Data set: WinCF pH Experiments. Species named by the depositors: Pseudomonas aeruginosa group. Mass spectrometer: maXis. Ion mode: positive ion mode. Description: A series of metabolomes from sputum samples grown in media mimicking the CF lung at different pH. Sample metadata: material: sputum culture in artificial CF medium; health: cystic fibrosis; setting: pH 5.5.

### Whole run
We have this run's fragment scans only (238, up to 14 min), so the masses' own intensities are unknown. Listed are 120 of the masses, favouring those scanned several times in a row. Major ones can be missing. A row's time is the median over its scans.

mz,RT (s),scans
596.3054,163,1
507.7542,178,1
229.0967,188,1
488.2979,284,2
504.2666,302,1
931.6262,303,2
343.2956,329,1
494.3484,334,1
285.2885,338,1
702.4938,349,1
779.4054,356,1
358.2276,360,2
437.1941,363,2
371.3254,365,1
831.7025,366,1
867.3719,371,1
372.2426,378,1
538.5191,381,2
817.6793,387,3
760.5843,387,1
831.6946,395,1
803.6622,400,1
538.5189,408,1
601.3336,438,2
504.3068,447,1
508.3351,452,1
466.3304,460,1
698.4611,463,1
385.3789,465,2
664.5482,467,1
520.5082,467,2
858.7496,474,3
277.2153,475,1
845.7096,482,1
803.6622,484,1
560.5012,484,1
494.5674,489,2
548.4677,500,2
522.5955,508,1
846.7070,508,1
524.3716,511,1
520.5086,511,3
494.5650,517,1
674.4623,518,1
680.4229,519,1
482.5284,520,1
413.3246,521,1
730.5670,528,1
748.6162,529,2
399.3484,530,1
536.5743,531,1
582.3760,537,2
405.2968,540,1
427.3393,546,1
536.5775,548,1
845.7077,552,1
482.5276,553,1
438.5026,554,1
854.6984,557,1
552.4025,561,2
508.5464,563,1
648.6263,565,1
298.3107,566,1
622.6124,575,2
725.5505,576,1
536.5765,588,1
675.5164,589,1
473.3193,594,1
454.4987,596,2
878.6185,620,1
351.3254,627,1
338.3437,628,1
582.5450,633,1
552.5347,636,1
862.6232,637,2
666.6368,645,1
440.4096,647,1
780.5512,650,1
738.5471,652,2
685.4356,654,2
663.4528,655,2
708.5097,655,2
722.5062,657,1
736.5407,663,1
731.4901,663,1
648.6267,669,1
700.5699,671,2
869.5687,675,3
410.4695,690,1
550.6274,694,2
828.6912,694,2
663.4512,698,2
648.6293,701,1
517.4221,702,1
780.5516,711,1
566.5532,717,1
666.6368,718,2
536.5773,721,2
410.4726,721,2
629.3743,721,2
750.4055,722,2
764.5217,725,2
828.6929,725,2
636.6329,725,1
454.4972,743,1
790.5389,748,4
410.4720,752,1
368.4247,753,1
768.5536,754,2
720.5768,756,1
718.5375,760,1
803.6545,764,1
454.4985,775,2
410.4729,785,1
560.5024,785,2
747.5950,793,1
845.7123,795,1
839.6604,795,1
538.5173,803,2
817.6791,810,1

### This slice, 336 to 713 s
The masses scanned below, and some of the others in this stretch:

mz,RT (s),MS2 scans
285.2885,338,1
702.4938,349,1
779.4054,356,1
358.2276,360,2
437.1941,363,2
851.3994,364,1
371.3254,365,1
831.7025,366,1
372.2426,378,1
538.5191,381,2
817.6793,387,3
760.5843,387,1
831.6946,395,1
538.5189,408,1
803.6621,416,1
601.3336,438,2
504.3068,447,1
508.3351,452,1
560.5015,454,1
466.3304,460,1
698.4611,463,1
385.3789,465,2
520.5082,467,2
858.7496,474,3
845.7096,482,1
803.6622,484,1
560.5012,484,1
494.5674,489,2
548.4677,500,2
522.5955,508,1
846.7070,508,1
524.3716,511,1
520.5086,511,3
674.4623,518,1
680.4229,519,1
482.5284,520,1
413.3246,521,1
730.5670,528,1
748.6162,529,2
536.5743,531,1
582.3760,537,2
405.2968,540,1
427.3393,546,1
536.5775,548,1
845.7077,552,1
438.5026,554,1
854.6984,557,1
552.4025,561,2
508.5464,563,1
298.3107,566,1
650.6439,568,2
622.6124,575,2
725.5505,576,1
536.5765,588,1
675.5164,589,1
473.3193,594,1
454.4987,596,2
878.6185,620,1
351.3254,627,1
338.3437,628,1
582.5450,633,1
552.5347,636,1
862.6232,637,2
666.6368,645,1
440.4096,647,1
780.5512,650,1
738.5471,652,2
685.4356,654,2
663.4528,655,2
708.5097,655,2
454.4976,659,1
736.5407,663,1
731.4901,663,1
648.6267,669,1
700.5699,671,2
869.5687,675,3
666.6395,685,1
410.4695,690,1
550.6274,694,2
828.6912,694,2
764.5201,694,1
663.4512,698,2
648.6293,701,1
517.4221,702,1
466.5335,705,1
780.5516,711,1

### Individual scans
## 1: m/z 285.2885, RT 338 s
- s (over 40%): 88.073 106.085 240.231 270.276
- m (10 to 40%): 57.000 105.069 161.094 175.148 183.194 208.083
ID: Losses from the precursor: C2H7N to 240.231.

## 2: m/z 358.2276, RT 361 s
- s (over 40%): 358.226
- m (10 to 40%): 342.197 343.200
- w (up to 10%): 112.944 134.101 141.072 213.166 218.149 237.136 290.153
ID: Tentative composition C24H28N3+. A better scan would help confirm this.

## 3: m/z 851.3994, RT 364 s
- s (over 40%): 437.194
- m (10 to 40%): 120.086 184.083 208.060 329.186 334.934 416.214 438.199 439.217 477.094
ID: Tentative composition C48H60NaO12+. A better scan would help confirm this.
Peak assignments:
329.186 C22H26NaO+
439.217 C19H35O11+
477.094 C27H18NaO7+

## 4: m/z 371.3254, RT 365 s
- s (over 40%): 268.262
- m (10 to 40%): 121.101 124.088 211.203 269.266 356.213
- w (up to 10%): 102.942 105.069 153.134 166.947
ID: The ion is C21H43N2O3+. A better scan would help confirm this.
Peak assignments:
105.069 C8H9+
121.101 C9H13+
268.262 C17H34NO+

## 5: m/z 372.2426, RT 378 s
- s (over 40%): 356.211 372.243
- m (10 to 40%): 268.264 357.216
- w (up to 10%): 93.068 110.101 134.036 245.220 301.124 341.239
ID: Tentative composition C25H30N3+.

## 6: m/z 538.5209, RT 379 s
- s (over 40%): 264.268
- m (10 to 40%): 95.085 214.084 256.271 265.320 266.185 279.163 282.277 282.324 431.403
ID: The fragments point to ceramide: Cer 18:1;O2/16:0, C34H67NO3, [M+H]+.
Peak assignments:
95.085 C7H11+
264.268 C18H34N+
282.277 C18H36NO+

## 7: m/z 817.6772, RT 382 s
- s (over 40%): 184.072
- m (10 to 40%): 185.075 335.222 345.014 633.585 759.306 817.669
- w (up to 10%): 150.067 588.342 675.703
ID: Tentatively the lipid PC O-38:2 (C46H90NO7P, [M+NH4]+).
Peak assignments:
335.222 C20H31O4+
817.669 precursor

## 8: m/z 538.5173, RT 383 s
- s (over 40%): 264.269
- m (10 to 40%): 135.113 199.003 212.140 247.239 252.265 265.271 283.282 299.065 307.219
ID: Tentatively the lipid Cer 34:1;O2 (C34H67NO3, [M+H]+). Some main peaks are unassigned, so the spectrum may be mixed.

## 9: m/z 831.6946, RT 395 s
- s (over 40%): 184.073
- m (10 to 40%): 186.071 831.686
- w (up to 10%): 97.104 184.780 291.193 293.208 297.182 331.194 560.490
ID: Tentative composition C47H96N2O7P+.
Peak assignments:
291.193 C18H27O3+
831.686 precursor

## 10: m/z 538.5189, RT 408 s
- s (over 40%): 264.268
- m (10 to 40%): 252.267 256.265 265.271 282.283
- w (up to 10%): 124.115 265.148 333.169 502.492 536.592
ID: Probably Cer 34:1;O2, C34H67NO3, as [M+H]+.
Peak assignments:
252.267 C17H34N+
256.265 C16H34NO+
264.268 C18H34N+

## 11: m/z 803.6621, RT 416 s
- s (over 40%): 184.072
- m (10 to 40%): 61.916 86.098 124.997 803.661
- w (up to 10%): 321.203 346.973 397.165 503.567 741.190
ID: Tentative composition C45H92N2O7P+.
Peak assignments:
124.997 C4HN2O3+
803.661 precursor

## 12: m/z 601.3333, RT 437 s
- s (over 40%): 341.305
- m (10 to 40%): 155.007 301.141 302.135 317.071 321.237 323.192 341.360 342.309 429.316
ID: Tentatively the lipid LPI 18:0 (C27H53O12P, [M+H]+). A better scan would help confirm this.
Peak assignments:
301.141 C11H26O7P+
302.135 C14H22O7+•
341.305 C21H41O3+

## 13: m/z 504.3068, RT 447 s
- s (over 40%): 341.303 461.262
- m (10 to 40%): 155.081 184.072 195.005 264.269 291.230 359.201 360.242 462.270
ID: Tentatively the lipid LPE 18:0 (C23H48NO7P, [M+Na]+).

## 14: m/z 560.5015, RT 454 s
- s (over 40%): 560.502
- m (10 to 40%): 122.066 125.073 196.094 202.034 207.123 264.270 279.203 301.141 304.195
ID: The ion is C34H67NNaO3+. This ion alone may not settle the call. Some main peaks are unassigned, so the spectrum may be mixed.

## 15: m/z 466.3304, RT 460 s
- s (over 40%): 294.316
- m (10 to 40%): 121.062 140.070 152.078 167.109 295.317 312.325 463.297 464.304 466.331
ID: Tentative composition C23H49NO6P+.

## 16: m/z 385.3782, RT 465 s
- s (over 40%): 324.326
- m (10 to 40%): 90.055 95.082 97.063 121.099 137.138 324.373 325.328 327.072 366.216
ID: Low-mass fragments fit 90.055 C3H8NO2+. Ranked ion formulas (unconfirmed): C23H49N2O2+, score 0.17.

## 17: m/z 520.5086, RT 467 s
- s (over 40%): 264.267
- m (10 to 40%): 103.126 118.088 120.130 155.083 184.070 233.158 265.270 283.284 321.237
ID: Cer 18:1;O2/16:0, C34H67NO3, [M+H-H2O]+; ceramide by its class-specific fragments. Double-bond positions are not determined.
Peak assignments:
264.267 C18H34N+

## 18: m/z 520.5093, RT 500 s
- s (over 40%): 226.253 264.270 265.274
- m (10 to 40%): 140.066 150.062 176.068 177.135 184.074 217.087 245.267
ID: Level 3: Cer 18:1;O2/16:0 | C34H67NO3 | [M+H-H2O]+. Double-bond positions are not determined.
Peak assignments:
226.253 C15H32N+
264.270 C18H34N+

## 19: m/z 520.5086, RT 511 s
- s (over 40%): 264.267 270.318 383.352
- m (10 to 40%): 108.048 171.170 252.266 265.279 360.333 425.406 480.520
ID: Fragments are those of a ceramide. Mass fits Cer 18:1;O2/16:0, C34H67NO3, as [M+H-H2O]+.
Peak assignments:
264.267 C18H34N+

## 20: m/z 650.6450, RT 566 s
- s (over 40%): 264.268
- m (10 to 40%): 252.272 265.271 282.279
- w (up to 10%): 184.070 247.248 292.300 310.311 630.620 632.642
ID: [M+H]+ of Cer 18:1;O2/24:0, C42H83NO3 (rule-based lipid annotation). Double-bond positions are not determined.
Peak assignments:
264.268 C18H34N+
282.279 C18H36NO+
292.300 C20H38N+
310.311 C20H40NO+

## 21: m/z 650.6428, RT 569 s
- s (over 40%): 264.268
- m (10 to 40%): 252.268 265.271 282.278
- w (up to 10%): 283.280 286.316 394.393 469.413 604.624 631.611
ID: Fragments are those of a ceramide. Mass fits Cer 18:1;O2/24:0, C42H83NO3, as [M+H]+. Double-bond positions are not determined.
Peak assignments:
252.268 C17H34N+
264.268 C18H34N+
282.278 C18H36NO+

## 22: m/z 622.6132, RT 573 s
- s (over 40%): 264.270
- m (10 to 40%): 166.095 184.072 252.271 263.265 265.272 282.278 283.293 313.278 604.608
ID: ceramide; Cer 18:1;O2/22:0; C40H79NO3; [M+H]+.
Peak assignments:
264.270 C18H34N+
282.278 C18H36NO+

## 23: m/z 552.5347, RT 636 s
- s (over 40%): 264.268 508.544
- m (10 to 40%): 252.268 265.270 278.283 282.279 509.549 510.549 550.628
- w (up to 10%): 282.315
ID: [M+H]+ of Cer 18:1;O2/17:0, C35H69NO3 (rule-based lipid annotation). Double-bond positions are not determined.
Peak assignments:
252.268 C17H34N+
264.268 C18H34N+
278.283 C19H36N+
282.279 C18H36NO+
282.315 C19H40N+
508.544 C34H70NO+

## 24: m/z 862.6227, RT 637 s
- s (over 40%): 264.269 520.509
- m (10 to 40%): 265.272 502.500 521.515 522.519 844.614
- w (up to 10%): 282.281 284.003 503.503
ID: Tentative: Hex2Cer 18:1;O2/16:0 (C46H87NO13, [M+H]+). Double-bond positions are not determined.
Peak assignments:
264.269 C18H34N+
502.500 C34H64NO+
520.509 C34H66NO2+
844.614 C46H86NO12+

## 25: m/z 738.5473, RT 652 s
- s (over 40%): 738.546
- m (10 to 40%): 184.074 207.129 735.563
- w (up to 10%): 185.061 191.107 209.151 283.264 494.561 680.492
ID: ether phosphatidylcholine; PC O-34:5; C42H76NO7P; [M+H]+.
Peak assignments:
185.061 C12H9O2+
191.107 C12H15O2+
283.264 C18H35O2+
738.546 precursor

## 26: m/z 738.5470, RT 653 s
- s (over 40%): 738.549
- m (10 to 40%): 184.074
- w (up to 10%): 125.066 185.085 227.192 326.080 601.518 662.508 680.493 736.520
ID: Lipid: PC O-34:5 (C42H76NO7P, [M+H]+). Sum composition; the individual chains are not resolved.
Peak assignments:
601.518 C39H69O4+
662.508 C36H73NO7P+
738.549 precursor

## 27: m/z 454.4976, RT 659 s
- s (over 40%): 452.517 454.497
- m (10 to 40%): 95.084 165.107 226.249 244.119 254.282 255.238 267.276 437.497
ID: Tentative composition C30H64NO+. A better scan would help confirm this. Some main peaks are unassigned, so the spectrum may be mixed.

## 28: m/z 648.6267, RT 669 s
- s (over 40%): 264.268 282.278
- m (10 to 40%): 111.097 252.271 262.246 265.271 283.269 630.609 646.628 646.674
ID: Level 3: Cer 18:1;O2/24:1 | C42H81NO3 | [M+H]+.
Peak assignments:
264.268 C18H34N+
282.278 C18H36NO+

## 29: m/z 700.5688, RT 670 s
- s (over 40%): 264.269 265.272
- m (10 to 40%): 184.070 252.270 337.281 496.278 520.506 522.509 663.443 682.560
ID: [M+H]+ of HexCer 18:1;O2/16:0, C40H77NO8 (rule-based lipid annotation).
Peak assignments:
252.270 C17H34N+
264.269 C18H34N+
520.506 C34H66NO2+
682.560 C40H76NO7+

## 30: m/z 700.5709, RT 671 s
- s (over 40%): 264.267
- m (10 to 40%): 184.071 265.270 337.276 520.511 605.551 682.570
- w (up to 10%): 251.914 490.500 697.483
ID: [M+H]+ of HexCer 18:1;O2/16:0, C40H77NO8 (rule-based lipid annotation).
Peak assignments:
264.267 C18H34N+
337.276 C24H35N+•
490.500 C33H64NO+
520.511 C34H66NO2+
605.551 C39H73O4+

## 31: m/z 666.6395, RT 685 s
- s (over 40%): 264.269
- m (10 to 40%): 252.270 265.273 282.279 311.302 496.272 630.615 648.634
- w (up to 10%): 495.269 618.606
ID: Tentatively the lipid Cer 42:1;O3 (C42H83NO4, [M+H]+).
Peak assignments:
252.270 C17H34N+
264.269 C18H34N+
282.279 C18H36NO+
630.615 C42H80NO2+

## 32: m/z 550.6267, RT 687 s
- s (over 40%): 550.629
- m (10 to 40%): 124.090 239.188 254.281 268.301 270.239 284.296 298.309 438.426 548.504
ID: Tentative composition C38H80N+. A better scan would help confirm this. Some main peaks are unassigned, so the spectrum may be mixed.

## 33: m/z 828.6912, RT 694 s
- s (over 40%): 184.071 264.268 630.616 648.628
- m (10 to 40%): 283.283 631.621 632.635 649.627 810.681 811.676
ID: Losses from the precursor: H2O to 810.681, C6H12O6 to 648.628.

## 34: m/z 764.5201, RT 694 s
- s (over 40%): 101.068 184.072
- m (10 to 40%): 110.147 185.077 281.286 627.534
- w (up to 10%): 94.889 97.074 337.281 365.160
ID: Tentative composition C43H75NO8P+. Likely class: Glycerophospholipids.
Peak assignments:
627.534 C41H71O4+

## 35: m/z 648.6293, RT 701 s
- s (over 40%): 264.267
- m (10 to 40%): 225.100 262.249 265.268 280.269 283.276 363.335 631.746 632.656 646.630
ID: Level 3: Cer 18:1;O2/24:1 | C42H81NO3 | [M+H]+.
Peak assignments:
264.267 C18H34N+

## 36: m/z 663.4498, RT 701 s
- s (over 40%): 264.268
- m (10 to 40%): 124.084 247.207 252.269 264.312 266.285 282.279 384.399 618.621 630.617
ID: Tentative composition C42H64O4P+. A better scan would help confirm this. Some main peaks are unassigned, so the spectrum may be mixed.

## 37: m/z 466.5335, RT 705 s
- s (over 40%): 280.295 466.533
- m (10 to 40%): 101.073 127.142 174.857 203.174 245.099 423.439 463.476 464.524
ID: Tentative composition C32H68N+. A better scan would help confirm this. Some main peaks are unassigned, so the spectrum may be mixed.

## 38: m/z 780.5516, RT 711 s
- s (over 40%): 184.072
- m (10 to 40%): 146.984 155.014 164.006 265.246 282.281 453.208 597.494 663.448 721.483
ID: Tentative composition C44H79NO8P+.

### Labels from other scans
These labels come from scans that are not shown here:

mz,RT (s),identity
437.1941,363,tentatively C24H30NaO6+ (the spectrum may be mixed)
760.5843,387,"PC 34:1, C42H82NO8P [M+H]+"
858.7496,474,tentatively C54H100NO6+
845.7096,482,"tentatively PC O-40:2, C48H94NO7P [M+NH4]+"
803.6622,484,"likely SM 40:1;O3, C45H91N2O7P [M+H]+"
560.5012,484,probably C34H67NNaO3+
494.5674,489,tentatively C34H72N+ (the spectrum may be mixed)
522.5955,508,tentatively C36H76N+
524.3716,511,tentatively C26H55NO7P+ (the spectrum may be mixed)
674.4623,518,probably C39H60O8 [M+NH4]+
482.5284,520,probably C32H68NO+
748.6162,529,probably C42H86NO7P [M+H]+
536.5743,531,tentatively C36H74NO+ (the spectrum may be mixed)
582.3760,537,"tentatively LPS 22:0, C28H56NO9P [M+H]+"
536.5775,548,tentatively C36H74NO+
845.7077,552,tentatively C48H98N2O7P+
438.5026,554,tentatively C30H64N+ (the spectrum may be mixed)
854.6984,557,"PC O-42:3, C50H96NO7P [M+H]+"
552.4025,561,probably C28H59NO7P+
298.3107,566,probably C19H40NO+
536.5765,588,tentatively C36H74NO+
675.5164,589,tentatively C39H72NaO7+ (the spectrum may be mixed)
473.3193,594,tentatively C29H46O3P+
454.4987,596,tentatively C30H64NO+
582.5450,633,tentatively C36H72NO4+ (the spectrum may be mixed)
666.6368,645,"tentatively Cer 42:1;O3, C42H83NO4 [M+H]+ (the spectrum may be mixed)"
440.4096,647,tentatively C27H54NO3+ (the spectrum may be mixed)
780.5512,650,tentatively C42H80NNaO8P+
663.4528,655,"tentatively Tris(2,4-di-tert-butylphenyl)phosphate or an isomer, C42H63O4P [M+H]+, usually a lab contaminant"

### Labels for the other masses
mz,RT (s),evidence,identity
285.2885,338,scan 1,unknown
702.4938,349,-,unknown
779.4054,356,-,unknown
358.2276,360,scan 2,tentatively C24H28N3+
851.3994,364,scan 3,tentatively C48H60NaO12+
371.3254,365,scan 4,probably C21H43N2O3+
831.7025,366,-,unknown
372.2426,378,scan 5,tentatively C25H30N3+
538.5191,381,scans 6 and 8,"Cer 18:1;O2/16:0, C34H67NO3 [M+H]+"
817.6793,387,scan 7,"tentatively PC O-38:2, C46H90NO7P [M+NH4]+"
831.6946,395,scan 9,tentatively C47H96N2O7P+
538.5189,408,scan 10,"likely Cer 34:1;O2, C34H67NO3 [M+H]+"
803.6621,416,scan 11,tentatively C45H92N2O7P+
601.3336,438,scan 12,"tentatively LPI 18:0, C27H53O12P [M+H]+"
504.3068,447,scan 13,"tentatively LPE 18:0, C23H48NO7P [M+Na]+"
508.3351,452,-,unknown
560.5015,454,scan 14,probably C34H67NNaO3+ (the spectrum may be mixed)
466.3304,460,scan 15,tentatively C23H49NO6P+
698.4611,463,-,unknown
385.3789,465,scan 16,unknown
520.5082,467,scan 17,"Cer 18:1;O2/16:0, C34H67NO3 [M+H-H2O]+"
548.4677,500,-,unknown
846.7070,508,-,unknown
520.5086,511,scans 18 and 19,"Cer 18:1;O2/16:0, C34H67NO3 [M+H-H2O]+"
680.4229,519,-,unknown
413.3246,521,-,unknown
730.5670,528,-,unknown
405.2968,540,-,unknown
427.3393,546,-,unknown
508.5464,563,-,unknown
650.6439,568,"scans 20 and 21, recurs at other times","Cer 18:1;O2/24:0, C42H83NO3 [M+H]+ (perhaps background, or a peak's tail)"
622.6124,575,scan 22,"Cer 18:1;O2/22:0, C40H79NO3 [M+H]+"
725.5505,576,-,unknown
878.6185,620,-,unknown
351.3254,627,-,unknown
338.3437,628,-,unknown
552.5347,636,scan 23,"Cer 18:1;O2/17:0, C35H69NO3 [M+H]+"
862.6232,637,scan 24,"tentatively Hex2Cer 18:1;O2/16:0 or an isomer, C46H87NO13 [M+H]+"
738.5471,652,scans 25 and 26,"PC O-34:5, C42H76NO7P [M+H]+"
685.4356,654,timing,"probably [M+Na]+ of the molecule that gives 663.4528 (tentatively Tris(2,4-di-tert-butylphenyl)phosphate or an isomer), usually a lab contaminant"
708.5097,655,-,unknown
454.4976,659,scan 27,tentatively C30H64NO+ (the spectrum may be mixed)
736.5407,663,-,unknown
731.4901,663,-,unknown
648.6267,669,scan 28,"Cer 18:1;O2/24:1, C42H81NO3 [M+H]+"
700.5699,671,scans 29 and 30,"HexCer 18:1;O2/16:0, C40H77NO8 [M+H]+"
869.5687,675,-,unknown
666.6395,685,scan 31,"tentatively Cer 42:1;O3, C42H83NO4 [M+H]+"
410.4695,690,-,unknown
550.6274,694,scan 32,tentatively C38H80N+ (the spectrum may be mixed)
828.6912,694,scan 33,unknown
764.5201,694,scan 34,tentatively C43H75NO8P+
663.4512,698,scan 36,tentatively C42H64O4P+ (the spectrum may be mixed)
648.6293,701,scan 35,"Cer 18:1;O2/24:1, C42H81NO3 [M+H]+"
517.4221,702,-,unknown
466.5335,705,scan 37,tentatively C32H68N+ (the spectrum may be mixed)
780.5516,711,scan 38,tentatively C44H79NO8P+

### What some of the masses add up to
- At 655 s, 2 masses probably come from one molecule, tentatively Tris(2,4-di-tert-butylphenyl)phosphate or an isomer (C42H63O4P), usually a lab contaminant: 663.4528 [M+H]+ and 685.4356 [M+Na]+.